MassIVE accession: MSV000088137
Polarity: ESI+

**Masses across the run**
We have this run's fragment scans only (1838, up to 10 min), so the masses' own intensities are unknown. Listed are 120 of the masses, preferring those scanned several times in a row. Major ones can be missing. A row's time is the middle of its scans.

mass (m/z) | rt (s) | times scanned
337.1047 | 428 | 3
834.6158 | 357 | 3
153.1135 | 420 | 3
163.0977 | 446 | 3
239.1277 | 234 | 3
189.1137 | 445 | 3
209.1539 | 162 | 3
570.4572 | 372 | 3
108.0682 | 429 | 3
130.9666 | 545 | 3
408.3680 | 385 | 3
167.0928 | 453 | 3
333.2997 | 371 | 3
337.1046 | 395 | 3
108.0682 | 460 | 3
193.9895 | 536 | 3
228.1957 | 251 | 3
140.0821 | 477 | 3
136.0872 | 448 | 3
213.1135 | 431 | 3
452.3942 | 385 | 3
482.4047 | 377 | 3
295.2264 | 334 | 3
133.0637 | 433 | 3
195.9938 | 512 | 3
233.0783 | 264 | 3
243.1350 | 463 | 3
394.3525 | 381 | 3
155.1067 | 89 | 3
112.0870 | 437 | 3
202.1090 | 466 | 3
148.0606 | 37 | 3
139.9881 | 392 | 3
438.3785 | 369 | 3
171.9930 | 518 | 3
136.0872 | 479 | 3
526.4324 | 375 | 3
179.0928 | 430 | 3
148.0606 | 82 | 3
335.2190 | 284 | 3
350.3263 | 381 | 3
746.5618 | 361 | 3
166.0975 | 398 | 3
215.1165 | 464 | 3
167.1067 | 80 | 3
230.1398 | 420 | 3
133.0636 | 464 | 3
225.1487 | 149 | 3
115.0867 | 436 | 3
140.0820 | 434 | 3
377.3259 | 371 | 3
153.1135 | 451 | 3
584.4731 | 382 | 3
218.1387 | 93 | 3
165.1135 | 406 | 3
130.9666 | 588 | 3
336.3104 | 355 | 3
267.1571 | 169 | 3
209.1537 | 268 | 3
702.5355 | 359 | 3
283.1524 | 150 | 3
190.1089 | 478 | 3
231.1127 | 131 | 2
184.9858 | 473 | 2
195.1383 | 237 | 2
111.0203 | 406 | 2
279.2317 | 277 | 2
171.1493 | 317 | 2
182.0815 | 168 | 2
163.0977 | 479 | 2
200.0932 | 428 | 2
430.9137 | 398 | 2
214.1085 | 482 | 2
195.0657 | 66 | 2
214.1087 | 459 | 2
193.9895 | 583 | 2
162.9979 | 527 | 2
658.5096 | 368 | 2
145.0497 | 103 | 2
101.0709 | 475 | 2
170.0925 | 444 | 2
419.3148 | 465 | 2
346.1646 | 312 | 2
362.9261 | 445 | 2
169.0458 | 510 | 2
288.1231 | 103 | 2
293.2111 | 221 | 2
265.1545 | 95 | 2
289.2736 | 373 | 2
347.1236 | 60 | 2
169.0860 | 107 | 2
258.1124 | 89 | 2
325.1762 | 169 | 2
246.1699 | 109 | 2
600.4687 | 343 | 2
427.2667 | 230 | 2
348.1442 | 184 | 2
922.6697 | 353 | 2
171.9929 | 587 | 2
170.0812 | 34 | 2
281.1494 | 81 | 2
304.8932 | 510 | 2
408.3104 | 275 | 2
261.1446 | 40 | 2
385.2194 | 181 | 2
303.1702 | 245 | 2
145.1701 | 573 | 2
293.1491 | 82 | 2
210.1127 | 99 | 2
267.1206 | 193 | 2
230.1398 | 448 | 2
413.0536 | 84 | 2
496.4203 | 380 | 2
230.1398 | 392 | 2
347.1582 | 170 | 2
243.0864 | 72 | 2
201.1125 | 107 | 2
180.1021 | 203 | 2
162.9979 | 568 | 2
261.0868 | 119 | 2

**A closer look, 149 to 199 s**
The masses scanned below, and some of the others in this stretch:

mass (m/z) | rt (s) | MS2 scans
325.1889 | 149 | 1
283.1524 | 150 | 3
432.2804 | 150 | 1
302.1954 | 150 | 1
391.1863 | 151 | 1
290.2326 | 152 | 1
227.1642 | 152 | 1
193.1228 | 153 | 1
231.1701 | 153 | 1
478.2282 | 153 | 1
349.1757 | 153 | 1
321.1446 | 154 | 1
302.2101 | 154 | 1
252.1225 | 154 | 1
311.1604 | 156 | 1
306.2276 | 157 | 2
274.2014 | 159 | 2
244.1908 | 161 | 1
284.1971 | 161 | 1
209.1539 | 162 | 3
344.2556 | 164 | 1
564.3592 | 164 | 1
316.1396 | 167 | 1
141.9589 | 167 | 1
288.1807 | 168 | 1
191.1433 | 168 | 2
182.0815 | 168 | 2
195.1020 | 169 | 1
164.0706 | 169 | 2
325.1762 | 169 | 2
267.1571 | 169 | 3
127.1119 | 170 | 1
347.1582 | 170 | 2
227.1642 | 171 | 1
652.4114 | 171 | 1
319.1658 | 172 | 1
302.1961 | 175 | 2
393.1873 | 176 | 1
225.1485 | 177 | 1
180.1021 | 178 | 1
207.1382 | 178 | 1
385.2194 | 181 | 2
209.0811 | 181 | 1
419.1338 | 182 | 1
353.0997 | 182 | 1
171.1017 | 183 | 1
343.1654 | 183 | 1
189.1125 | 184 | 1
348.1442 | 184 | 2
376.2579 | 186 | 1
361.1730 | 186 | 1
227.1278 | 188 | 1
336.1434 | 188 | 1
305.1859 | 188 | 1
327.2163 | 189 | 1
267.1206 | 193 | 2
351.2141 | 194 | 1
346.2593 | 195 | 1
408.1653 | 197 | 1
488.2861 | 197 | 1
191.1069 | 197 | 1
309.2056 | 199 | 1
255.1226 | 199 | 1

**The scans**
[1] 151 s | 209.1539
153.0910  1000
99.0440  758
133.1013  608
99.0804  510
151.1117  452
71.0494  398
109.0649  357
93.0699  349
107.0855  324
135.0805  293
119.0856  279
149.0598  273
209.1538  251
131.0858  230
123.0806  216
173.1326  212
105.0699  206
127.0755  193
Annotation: Composition C13H21O2+; not identified further. Estimated probability 1.00.
Fragment ions: 209.1538 C13H21O2+ (precursor); 173.1326 C13H17+; 153.0910 C9H13O2+; 151.1117 C10H15O+; 135.0805 C9H11O+; 133.1013 C10H13+; 131.0858 C10H11+; 127.0755 C7H11O2+; 123.0806 C8H11O+; 119.0856 C9H11+; 109.0649 C7H9O+; 107.0855 C8H11+; 105.0699 C8H9+; 99.0804 C6H11O+; 99.0440 C5H7O2+; 93.0699 C7H9+; 71.0494 C4H7O+

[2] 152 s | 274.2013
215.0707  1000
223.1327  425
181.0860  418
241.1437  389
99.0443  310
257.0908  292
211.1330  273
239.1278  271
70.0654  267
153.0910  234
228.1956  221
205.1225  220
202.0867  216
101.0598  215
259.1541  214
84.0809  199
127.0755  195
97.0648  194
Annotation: Composition C14H28NO4+; not identified further. A better scan would help confirm this.

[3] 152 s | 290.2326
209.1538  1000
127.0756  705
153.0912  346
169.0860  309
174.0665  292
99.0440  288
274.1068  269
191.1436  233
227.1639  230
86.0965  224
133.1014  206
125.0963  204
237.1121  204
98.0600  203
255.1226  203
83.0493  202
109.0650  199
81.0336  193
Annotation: Tentative composition C15H32NO4+. Estimated probability 0.74.
Fragment ions: 227.1639 C13H23O3+; 209.1538 C13H21O2+; 191.1436 C13H19O+; 153.0912 C9H13O2+; 133.1014 C10H13+; 127.0756 C7H11O2+; 125.0963 C8H13O+; 109.0650 C7H9O+; 99.0440 C5H7O2+; 83.0493 C5H7O+; 81.0336 C5H5O+

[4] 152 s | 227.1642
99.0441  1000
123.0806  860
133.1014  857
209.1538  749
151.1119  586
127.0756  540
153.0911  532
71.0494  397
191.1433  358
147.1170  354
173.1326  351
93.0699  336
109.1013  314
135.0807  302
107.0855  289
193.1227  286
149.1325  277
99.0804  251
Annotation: Neutral losses: H2O to 209.1538, 2 H2O to 191.1433, 3 H2O to 173.1326. Low-mass fragments fit 151.1119 C10H15O+, 149.1325 C11H17+, 127.0756 C7H11O2+, 123.0806 C8H11O+, 109.1013 C8H13+, 107.0855 C8H11+, 99.0804 C6H11O+, 99.0441 C5H7O2+, 93.0699 C7H9+, 71.0494 C4H7O+.

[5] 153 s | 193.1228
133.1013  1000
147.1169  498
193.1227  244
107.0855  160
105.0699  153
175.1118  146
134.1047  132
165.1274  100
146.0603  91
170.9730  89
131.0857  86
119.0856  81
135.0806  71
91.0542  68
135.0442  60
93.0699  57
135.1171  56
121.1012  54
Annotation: Likely formula C12H16O2 ([M+H]+, ion C12H17O2+). Estimated probability 0.87.
Fragment ions: 193.1227 C12H17O2+ (precursor); 175.1118 C12H15O+; 165.1274 C11H17O+; 147.1169 C11H15+; 135.1171 C10H15+; 135.0806 C9H11O+; 135.0442 C8H7O2+; 133.1013 C10H13+; 131.0857 C10H11+; 121.1012 C9H13+; 119.0856 C9H11+; 107.0855 C8H11+; 105.0699 C8H9+; 93.0699 C7H9+; 91.0542 C7H7+

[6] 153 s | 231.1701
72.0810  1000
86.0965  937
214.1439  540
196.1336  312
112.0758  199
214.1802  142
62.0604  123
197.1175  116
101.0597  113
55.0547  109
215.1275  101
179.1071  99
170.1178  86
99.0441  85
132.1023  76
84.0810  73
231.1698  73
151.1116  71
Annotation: Likely formula C11H22N2O3 ([M+H]+, ion C11H23N2O3+). Estimated probability 0.95. Likely class: Carboxylic acids and derivatives.
Possible structures for C11H22N2O3 [M+H]+ (probability): Valylleucine, CC(C)CC(NC(=O)C(N)C(C)C)C(=O)O (0.17); ValylIsoleucine, CCC(C)C(NC(=O)C(N)C(C)C)C(=O)O (0.11); other (0.72)
Fragment ions: 231.1698 C11H23N2O3+ (precursor); 214.1439 C11H20NO3+; 196.1336 C11H18NO2+; 170.1178 C9H16NO2+; 151.1116 C10H15O+; 132.1023 C6H14NO2+; 112.0758 C6H10NO+; 101.0597 C5H9O2+; 99.0441 C5H7O2+; 86.0965 C5H12N+; 84.0810 C5H10N+; 72.0810 C4H10N+; 62.0604 C2H8NO+; 55.0547 C4H7+

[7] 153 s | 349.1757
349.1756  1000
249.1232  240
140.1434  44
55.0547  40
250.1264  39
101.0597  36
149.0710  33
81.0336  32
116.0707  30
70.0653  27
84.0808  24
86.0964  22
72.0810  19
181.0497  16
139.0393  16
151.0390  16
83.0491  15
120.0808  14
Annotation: Tentative composition C18H25N2O5+. A better scan would help confirm this. Estimated probability 0.78.
Fragment ions: 349.1756 C18H25N2O5+ (precursor); 249.1232 C13H17N2O3+; 181.0497 C9H9O4+; 151.0390 C8H7O3+; 149.0710 C8H9N2O+; 140.1434 C9H18N+; 139.0393 C7H7O3+; 120.0808 C8H10N+; 116.0707 C5H10NO2+; 101.0597 C5H9O2+; 86.0964 C5H12N+; 84.0808 C5H10N+; 83.0491 C5H7O+; 81.0336 C5H5O+; 72.0810 C4H10N+; 70.0653 C4H8N+; 55.0547 C4H7+

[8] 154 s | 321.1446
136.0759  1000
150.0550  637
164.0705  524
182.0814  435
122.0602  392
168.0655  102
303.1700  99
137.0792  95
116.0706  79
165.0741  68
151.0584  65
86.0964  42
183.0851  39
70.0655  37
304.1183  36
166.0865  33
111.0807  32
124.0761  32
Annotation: Tentative composition C16H21N2O5+. The call may need more than this one scan. Estimated probability 0.68.
Fragment ions: 182.0814 C9H12NO3+; 168.0655 C8H10NO3+; 164.0705 C9H10NO2+; 150.0550 C8H8NO2+; 136.0759 C8H10NO+; 122.0602 C7H8NO+; 116.0706 C5H10NO2+; 86.0964 C5H12N+

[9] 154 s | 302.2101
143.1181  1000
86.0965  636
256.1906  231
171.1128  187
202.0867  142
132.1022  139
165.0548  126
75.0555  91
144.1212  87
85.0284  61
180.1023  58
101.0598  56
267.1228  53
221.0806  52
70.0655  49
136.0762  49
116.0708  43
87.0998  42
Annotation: Tentative composition C14H28N3O4+. Estimated probability 0.69.
Fragment ions: 171.1128 C8H15N2O2+; 165.0548 C9H9O3+; 143.1181 C7H15N2O+; 136.0762 C8H10NO+; 132.1022 C6H14NO2+; 116.0708 C5H10NO2+; 101.0598 C5H9O2+; 86.0965 C5H12N+; 85.0284 C4H5O2+; 75.0555 C2H7N2O+; 70.0655 C4H8N+

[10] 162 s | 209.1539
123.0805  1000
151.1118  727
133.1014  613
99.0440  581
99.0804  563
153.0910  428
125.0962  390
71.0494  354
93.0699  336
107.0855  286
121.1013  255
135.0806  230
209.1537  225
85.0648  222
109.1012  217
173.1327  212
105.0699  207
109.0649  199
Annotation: Composition C13H21O2+; not identified further. Estimated probability 1.00.
Fragment ions: 209.1537 C13H21O2+ (precursor); 173.1327 C13H17+; 153.0910 C9H13O2+; 151.1118 C10H15O+; 135.0806 C9H11O+; 133.1014 C10H13+; 125.0962 C8H13O+; 123.0805 C8H11O+; 121.1013 C9H13+; 109.1012 C8H13+; 109.0649 C7H9O+; 107.0855 C8H11+; 105.0699 C8H9+; 99.0804 C6H11O+; 99.0440 C5H7O2+; 93.0699 C7H9+; 85.0648 C5H9O+; 71.0494 C4H7O+

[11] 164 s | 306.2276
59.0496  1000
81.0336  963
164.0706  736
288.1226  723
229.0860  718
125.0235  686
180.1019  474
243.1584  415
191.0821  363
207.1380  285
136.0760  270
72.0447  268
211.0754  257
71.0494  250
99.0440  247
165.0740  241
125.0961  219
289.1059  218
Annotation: Tentative composition C15H32NO5+. A better scan would help confirm this. Estimated probability 0.75.
Fragment ions: 243.1584 C13H23O4+; 207.1380 C13H19O2+; 136.0760 C8H10NO+; 125.0961 C8H13O+; 125.0235 C6H5O3+; 99.0440 C5H7O2+; 81.0336 C5H5O+; 72.0447 C3H6NO+; 71.0494 C4H7O+; 59.0496 C3H7O+

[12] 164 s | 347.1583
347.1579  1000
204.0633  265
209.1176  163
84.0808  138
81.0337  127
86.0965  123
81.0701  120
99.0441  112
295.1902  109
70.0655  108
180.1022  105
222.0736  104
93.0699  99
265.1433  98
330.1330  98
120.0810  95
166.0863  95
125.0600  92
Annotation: Tentative formulas, best first: C16H24N2NaO5+ 0.09. Neutral losses: NH3 to 330.1330. Low-mass fragments fit 125.0600 C7H9O2+, 120.0810 C8H10N+, 99.0441 C5H7O2+, 93.0699 C7H9+, 86.0965 C5H12N+, 84.0808 C5H10N+, 81.0701 C6H9+, 81.0337 C5H5O+, 70.0655 C4H8N+. Possible markers: 120.0810 (phenylalanine immonium), 86.0965 (leucine or isoleucine immonium), 84.0808 (lysine or pipecolate immonium).

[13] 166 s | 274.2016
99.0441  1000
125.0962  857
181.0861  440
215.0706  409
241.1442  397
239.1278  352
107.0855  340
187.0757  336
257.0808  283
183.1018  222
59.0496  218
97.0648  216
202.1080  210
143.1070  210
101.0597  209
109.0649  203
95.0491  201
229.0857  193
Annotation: Tentative composition C14H28NO4+. Estimated probability 0.89.
Fragment ions: 202.1080 C9H16NO4+; 143.1070 C8H15O2+; 125.0962 C8H13O+; 109.0649 C7H9O+; 107.0855 C8H11+; 101.0597 C5H9O2+; 99.0441 C5H7O2+; 97.0648 C6H9O+; 95.0491 C6H7O+; 59.0496 C3H7O+

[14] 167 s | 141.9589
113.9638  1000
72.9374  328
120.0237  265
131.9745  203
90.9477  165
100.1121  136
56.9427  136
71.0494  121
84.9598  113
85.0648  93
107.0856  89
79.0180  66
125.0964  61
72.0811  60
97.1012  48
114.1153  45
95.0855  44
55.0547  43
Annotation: Likely inorganic or metal-containing ion. Estimated probability 0.80.

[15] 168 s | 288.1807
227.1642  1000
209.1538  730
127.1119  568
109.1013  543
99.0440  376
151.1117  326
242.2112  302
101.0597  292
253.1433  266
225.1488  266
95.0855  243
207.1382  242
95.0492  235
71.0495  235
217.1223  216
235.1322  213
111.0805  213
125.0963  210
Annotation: Composition C14H26NO5+; not identified further. Estimated probability 0.99.
Fragment ions: 253.1433 C14H21O4+; 235.1322 C14H19O3+; 227.1642 C13H23O3+; 225.1488 C13H21O3+; 217.1223 C14H17O2+; 209.1538 C13H21O2+; 207.1382 C13H19O2+; 151.1117 C10H15O+; 127.1119 C8H15O+; 125.0963 C8H13O+; 111.0805 C7H11O+; 109.1013 C8H13+; 101.0597 C5H9O2+; 99.0440 C5H7O2+; 95.0855 C7H11+; 95.0492 C6H7O+; 71.0495 C4H7O+

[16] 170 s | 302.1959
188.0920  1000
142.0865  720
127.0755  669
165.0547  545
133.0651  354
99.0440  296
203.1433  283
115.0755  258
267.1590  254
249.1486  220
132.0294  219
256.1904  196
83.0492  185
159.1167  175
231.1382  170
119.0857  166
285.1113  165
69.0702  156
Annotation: Likely formula C15H27NO5 ([M+H]+, ion C15H28NO5+). Estimated probability 0.75.
Fragment ions: 267.1590 C15H23O4+; 256.1904 C14H26NO3+; 249.1486 C15H21O3+; 231.1382 C15H19O2+; 203.1433 C14H19O+; 188.0920 C8H14NO4+; 165.0547 C9H9O3+; 159.1167 C12H15+; 142.0865 C7H12NO2+; 133.0651 C9H9O+; 132.0294 C4H6NO4+; 127.0755 C7H11O2+; 119.0857 C9H11+; 115.0755 C6H11O2+; 99.0440 C5H7O2+; 83.0492 C5H7O+; 69.0702 C5H9+

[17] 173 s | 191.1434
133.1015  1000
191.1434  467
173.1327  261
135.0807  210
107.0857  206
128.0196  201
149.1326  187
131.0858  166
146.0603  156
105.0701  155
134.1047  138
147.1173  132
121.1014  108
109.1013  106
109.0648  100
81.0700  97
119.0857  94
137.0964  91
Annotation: Composition C13H19O+; not identified further. Estimated probability 1.00.
Fragment ions: 191.1434 C13H19O+ (precursor); 173.1327 C13H17+; 149.1326 C11H17+; 147.1173 C11H15+; 137.0964 C9H13O+; 135.0807 C9H11O+; 133.1015 C10H13+; 131.0858 C10H11+; 121.1014 C9H13+; 119.0857 C9H11+; 109.1013 C8H13+; 109.0648 C7H9O+; 107.0857 C8H11+; 105.0701 C8H9+; 81.0700 C6H9+

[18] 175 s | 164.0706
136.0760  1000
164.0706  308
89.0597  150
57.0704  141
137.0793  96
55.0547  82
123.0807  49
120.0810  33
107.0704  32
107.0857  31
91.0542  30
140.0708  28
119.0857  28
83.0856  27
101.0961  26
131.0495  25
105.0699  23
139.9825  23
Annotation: Composition C9H10NO2+; not identified further. Estimated probability 1.00.
Possible structures for C9H11NO3 [M+H-H2O]+ (probability): Tyrosine, NC(Cc1ccc(O)cc1)C(=O)O (0.15); other (0.85)
Fragment ions: 164.0706 C9H10NO2+ (precursor); 136.0760 C8H10NO+; 55.0547 C4H7+

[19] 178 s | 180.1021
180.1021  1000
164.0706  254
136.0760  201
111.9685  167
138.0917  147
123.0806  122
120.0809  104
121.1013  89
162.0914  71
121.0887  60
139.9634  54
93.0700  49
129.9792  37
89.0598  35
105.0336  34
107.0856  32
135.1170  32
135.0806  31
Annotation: Composition C10H14NO2+; not identified further. Estimated probability 1.00.
Fragment ions: 180.1021 C10H14NO2+ (precursor); 164.0706 C9H10NO2+; 162.0914 C10H12NO+; 138.0917 C8H12NO+; 136.0760 C8H10NO+; 135.0806 C9H11O+; 123.0806 C8H11O+; 121.1013 C9H13+; 121.0887 C8H11N+•; 120.0809 C8H10N+; 107.0856 C8H11+; 105.0336 C7H5O+; 93.0700 C7H9+

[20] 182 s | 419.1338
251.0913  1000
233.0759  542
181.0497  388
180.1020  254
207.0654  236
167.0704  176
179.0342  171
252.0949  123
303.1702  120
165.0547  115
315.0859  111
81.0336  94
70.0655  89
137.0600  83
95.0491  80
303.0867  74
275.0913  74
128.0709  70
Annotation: Likely formula C21H22O9 ([M+H]+, ion C21H23O9+). Estimated probability 0.83.
Fragment ions: 315.0859 C17H15O6+; 303.0867 C16H15O6+; 275.0913 C15H15O5+; 251.0913 C13H15O5+; 207.0654 C11H11O4+; 181.0497 C9H9O4+; 179.0342 C9H7O4+; 167.0704 C9H11O3+; 165.0547 C9H9O3+; 137.0600 C8H9O2+; 95.0491 C6H7O+; 81.0336 C5H5O+

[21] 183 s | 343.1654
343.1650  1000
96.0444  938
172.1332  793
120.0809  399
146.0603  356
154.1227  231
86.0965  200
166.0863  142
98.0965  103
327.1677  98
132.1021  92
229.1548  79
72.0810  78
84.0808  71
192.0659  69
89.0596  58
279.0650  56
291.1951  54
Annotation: Tentative composition C19H23N2O4+. Estimated probability 0.52.
Fragment ions: 343.1650 C19H23N2O4+ (precursor); 192.0659 C10H10NO3+; 172.1332 C9H18NO2+; 166.0863 C9H12NO2+; 154.1227 C9H16NO+; 146.0603 C9H8NO+; 132.1021 C6H14NO2+; 120.0809 C8H10N+; 98.0965 C6H12N+; 96.0444 C5H6NO+; 86.0965 C5H12N+; 84.0808 C5H10N+; 72.0810 C4H10N+

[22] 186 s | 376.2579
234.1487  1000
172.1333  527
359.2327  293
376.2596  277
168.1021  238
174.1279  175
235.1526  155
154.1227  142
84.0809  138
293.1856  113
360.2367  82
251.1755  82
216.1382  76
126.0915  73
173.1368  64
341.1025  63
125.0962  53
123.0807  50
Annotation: Likely formula C21H33N3O3 ([M+H]+, ion C21H34N3O3+). Estimated probability 0.88.
Fragment ions: 376.2596 C21H34N3O3+ (precursor); 359.2327 C21H31N2O3+; 293.1856 C16H25N2O3+; 251.1755 C14H23N2O2+; 234.1487 C14H20NO2+; 216.1382 C14H18NO+; 174.1279 C12H16N+; 172.1333 C9H18NO2+; 168.1021 C9H14NO2+; 154.1227 C9H16NO+; 126.0915 C7H12NO+; 125.0962 C8H13O+; 123.0807 C8H11O+; 84.0809 C5H10N+

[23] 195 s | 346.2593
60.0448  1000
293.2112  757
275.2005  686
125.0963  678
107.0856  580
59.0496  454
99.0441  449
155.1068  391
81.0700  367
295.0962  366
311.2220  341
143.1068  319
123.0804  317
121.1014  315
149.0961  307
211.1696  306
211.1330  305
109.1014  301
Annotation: Tentative composition C18H36NO5+. Estimated probability 0.56.
Fragment ions: 311.2220 C18H31O4+; 293.2112 C18H29O3+; 275.2005 C18H27O2+; 211.1696 C13H23O2+; 155.1068 C9H15O2+; 149.0961 C10H13O+; 143.1068 C8H15O2+; 125.0963 C8H13O+; 123.0804 C8H11O+; 121.1014 C9H13+; 109.1014 C8H13+; 107.0856 C8H11+; 99.0441 C5H7O2+; 81.0700 C6H9+; 59.0496 C3H7O+

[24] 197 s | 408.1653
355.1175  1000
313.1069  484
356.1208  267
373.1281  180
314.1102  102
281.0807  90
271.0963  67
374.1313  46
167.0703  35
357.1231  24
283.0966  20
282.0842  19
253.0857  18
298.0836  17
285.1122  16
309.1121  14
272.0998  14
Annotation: [M+NH4]+ of C20H22O8; best candidate, uncertain: COc1cc(CCC(=O)O)cc(-c2cc(CCC(=O)O)cc(OC)c2O)c1O. Estimated probability 0.64. Likely class: Phenylpropanoic acids.
Possible structures for C20H22O8 [M+NH4]+ (probability): COc1cc(CCC(=O)O)cc(-c2cc(CCC(=O)O)cc(OC)c2O)c1O (0.64); other (0.36)
Fragment ions: 373.1281 C20H21O7+; 355.1175 C20H19O6+; 313.1069 C18H17O5+; 281.0807 C17H13O4+; 271.0963 C16H15O4+

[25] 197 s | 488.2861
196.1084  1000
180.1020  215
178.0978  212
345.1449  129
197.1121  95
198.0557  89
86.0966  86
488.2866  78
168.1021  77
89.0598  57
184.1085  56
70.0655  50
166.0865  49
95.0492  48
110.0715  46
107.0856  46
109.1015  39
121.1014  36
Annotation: Low-mass fragments fit 89.0598 C4H9O2+, 86.0966 C5H12N+.

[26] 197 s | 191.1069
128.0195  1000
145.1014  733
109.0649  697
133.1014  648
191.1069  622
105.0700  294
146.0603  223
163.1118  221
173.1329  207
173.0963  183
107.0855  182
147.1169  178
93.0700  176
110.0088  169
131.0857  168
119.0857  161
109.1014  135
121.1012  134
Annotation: Composition C12H15O2+; not identified further. May be an in-source fragment. Estimated probability 1.00.
Fragment ions: 191.1069 C12H15O2+ (precursor); 173.0963 C12H13O+; 163.1118 C11H15O+; 147.1169 C11H15+; 145.1014 C11H13+; 133.1014 C10H13+; 131.0857 C10H11+; 121.1012 C9H13+; 119.0857 C9H11+; 109.1014 C8H13+; 109.0649 C7H9O+; 107.0855 C8H11+; 105.0700 C8H9+; 93.0700 C7H9+

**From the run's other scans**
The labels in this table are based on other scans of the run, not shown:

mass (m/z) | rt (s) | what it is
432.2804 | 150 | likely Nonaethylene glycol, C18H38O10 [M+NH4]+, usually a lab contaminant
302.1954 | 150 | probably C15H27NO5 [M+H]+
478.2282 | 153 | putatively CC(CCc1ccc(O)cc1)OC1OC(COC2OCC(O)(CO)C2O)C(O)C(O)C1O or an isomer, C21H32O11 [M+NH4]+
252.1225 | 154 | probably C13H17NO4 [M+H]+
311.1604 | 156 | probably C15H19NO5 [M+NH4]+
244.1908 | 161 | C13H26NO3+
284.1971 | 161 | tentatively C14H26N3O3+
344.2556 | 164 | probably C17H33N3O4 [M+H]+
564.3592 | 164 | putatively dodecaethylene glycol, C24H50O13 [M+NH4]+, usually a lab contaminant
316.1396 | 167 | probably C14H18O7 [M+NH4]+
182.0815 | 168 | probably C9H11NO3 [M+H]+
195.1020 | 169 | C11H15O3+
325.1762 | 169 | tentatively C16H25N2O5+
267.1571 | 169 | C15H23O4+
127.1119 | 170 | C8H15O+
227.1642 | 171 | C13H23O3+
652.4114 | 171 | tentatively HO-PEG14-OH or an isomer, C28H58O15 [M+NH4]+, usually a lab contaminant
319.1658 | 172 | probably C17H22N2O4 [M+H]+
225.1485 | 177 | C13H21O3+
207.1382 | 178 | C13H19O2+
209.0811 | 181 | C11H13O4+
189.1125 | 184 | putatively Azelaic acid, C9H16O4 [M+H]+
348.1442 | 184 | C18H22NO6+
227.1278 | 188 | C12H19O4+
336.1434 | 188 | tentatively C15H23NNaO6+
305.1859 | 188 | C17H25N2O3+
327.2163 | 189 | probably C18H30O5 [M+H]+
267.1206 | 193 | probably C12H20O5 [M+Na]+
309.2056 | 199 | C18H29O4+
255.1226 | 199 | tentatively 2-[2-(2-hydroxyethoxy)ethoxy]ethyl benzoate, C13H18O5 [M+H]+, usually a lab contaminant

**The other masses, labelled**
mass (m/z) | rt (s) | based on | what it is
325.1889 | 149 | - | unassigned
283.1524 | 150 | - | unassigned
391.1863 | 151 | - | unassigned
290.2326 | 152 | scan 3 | tentatively C15H32NO4+
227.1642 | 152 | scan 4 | unassigned
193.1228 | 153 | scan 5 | probably C12H16O2 [M+H]+
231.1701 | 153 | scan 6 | probably C11H22N2O3 [M+H]+
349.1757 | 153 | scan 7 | tentatively C18H25N2O5+
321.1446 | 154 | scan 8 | tentatively C16H21N2O5+
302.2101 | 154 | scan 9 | tentatively C14H28N3O4+
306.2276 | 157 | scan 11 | tentatively C15H32NO5+
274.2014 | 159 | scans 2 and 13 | probably C14H28NO4+
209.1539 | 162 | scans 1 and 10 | C13H21O2+
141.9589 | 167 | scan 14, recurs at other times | probably an inorganic or metal-containing ion (perhaps background, or a peak's tail)
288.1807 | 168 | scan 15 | C14H26NO5+
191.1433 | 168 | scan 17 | C13H19O+
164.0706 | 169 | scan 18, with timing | probably [M+H-H2O]+ of the molecule that gives 182.0815 (C9H11NO3)
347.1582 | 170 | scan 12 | unassigned
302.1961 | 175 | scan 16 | probably C15H27NO5 [M+H]+
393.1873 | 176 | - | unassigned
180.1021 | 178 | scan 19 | C10H14NO2+
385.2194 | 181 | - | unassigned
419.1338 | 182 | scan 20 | probably C21H22O9 [M+H]+
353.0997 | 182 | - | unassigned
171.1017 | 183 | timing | probably [M+H-H2O]+ of the molecule that gives 189.1125 (putatively Azelaic acid)
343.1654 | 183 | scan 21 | tentatively C19H23N2O4+
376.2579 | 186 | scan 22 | probably C21H33N3O3 [M+H]+
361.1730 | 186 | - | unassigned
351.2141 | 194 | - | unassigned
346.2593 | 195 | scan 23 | tentatively C18H36NO5+
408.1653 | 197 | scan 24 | tentatively COc1cc(CCC(=O)O)cc(-c2cc(CCC(=O)O)cc(OC)c2O)c1O, C20H22O8 [M+NH4]+
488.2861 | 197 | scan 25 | unassigned
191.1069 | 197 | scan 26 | C12H15O2+

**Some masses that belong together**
- At 168 s, 2 masses probably come from one molecule, C9H11NO3: 182.0815 [M+H]+ and 164.0706 [M+H-H2O]+.
- At 184 s, 2 masses probably come from one molecule, putatively Azelaic acid (C9H16O4): 189.1125 [M+H]+ and 171.1017 [M+H-H2O]+.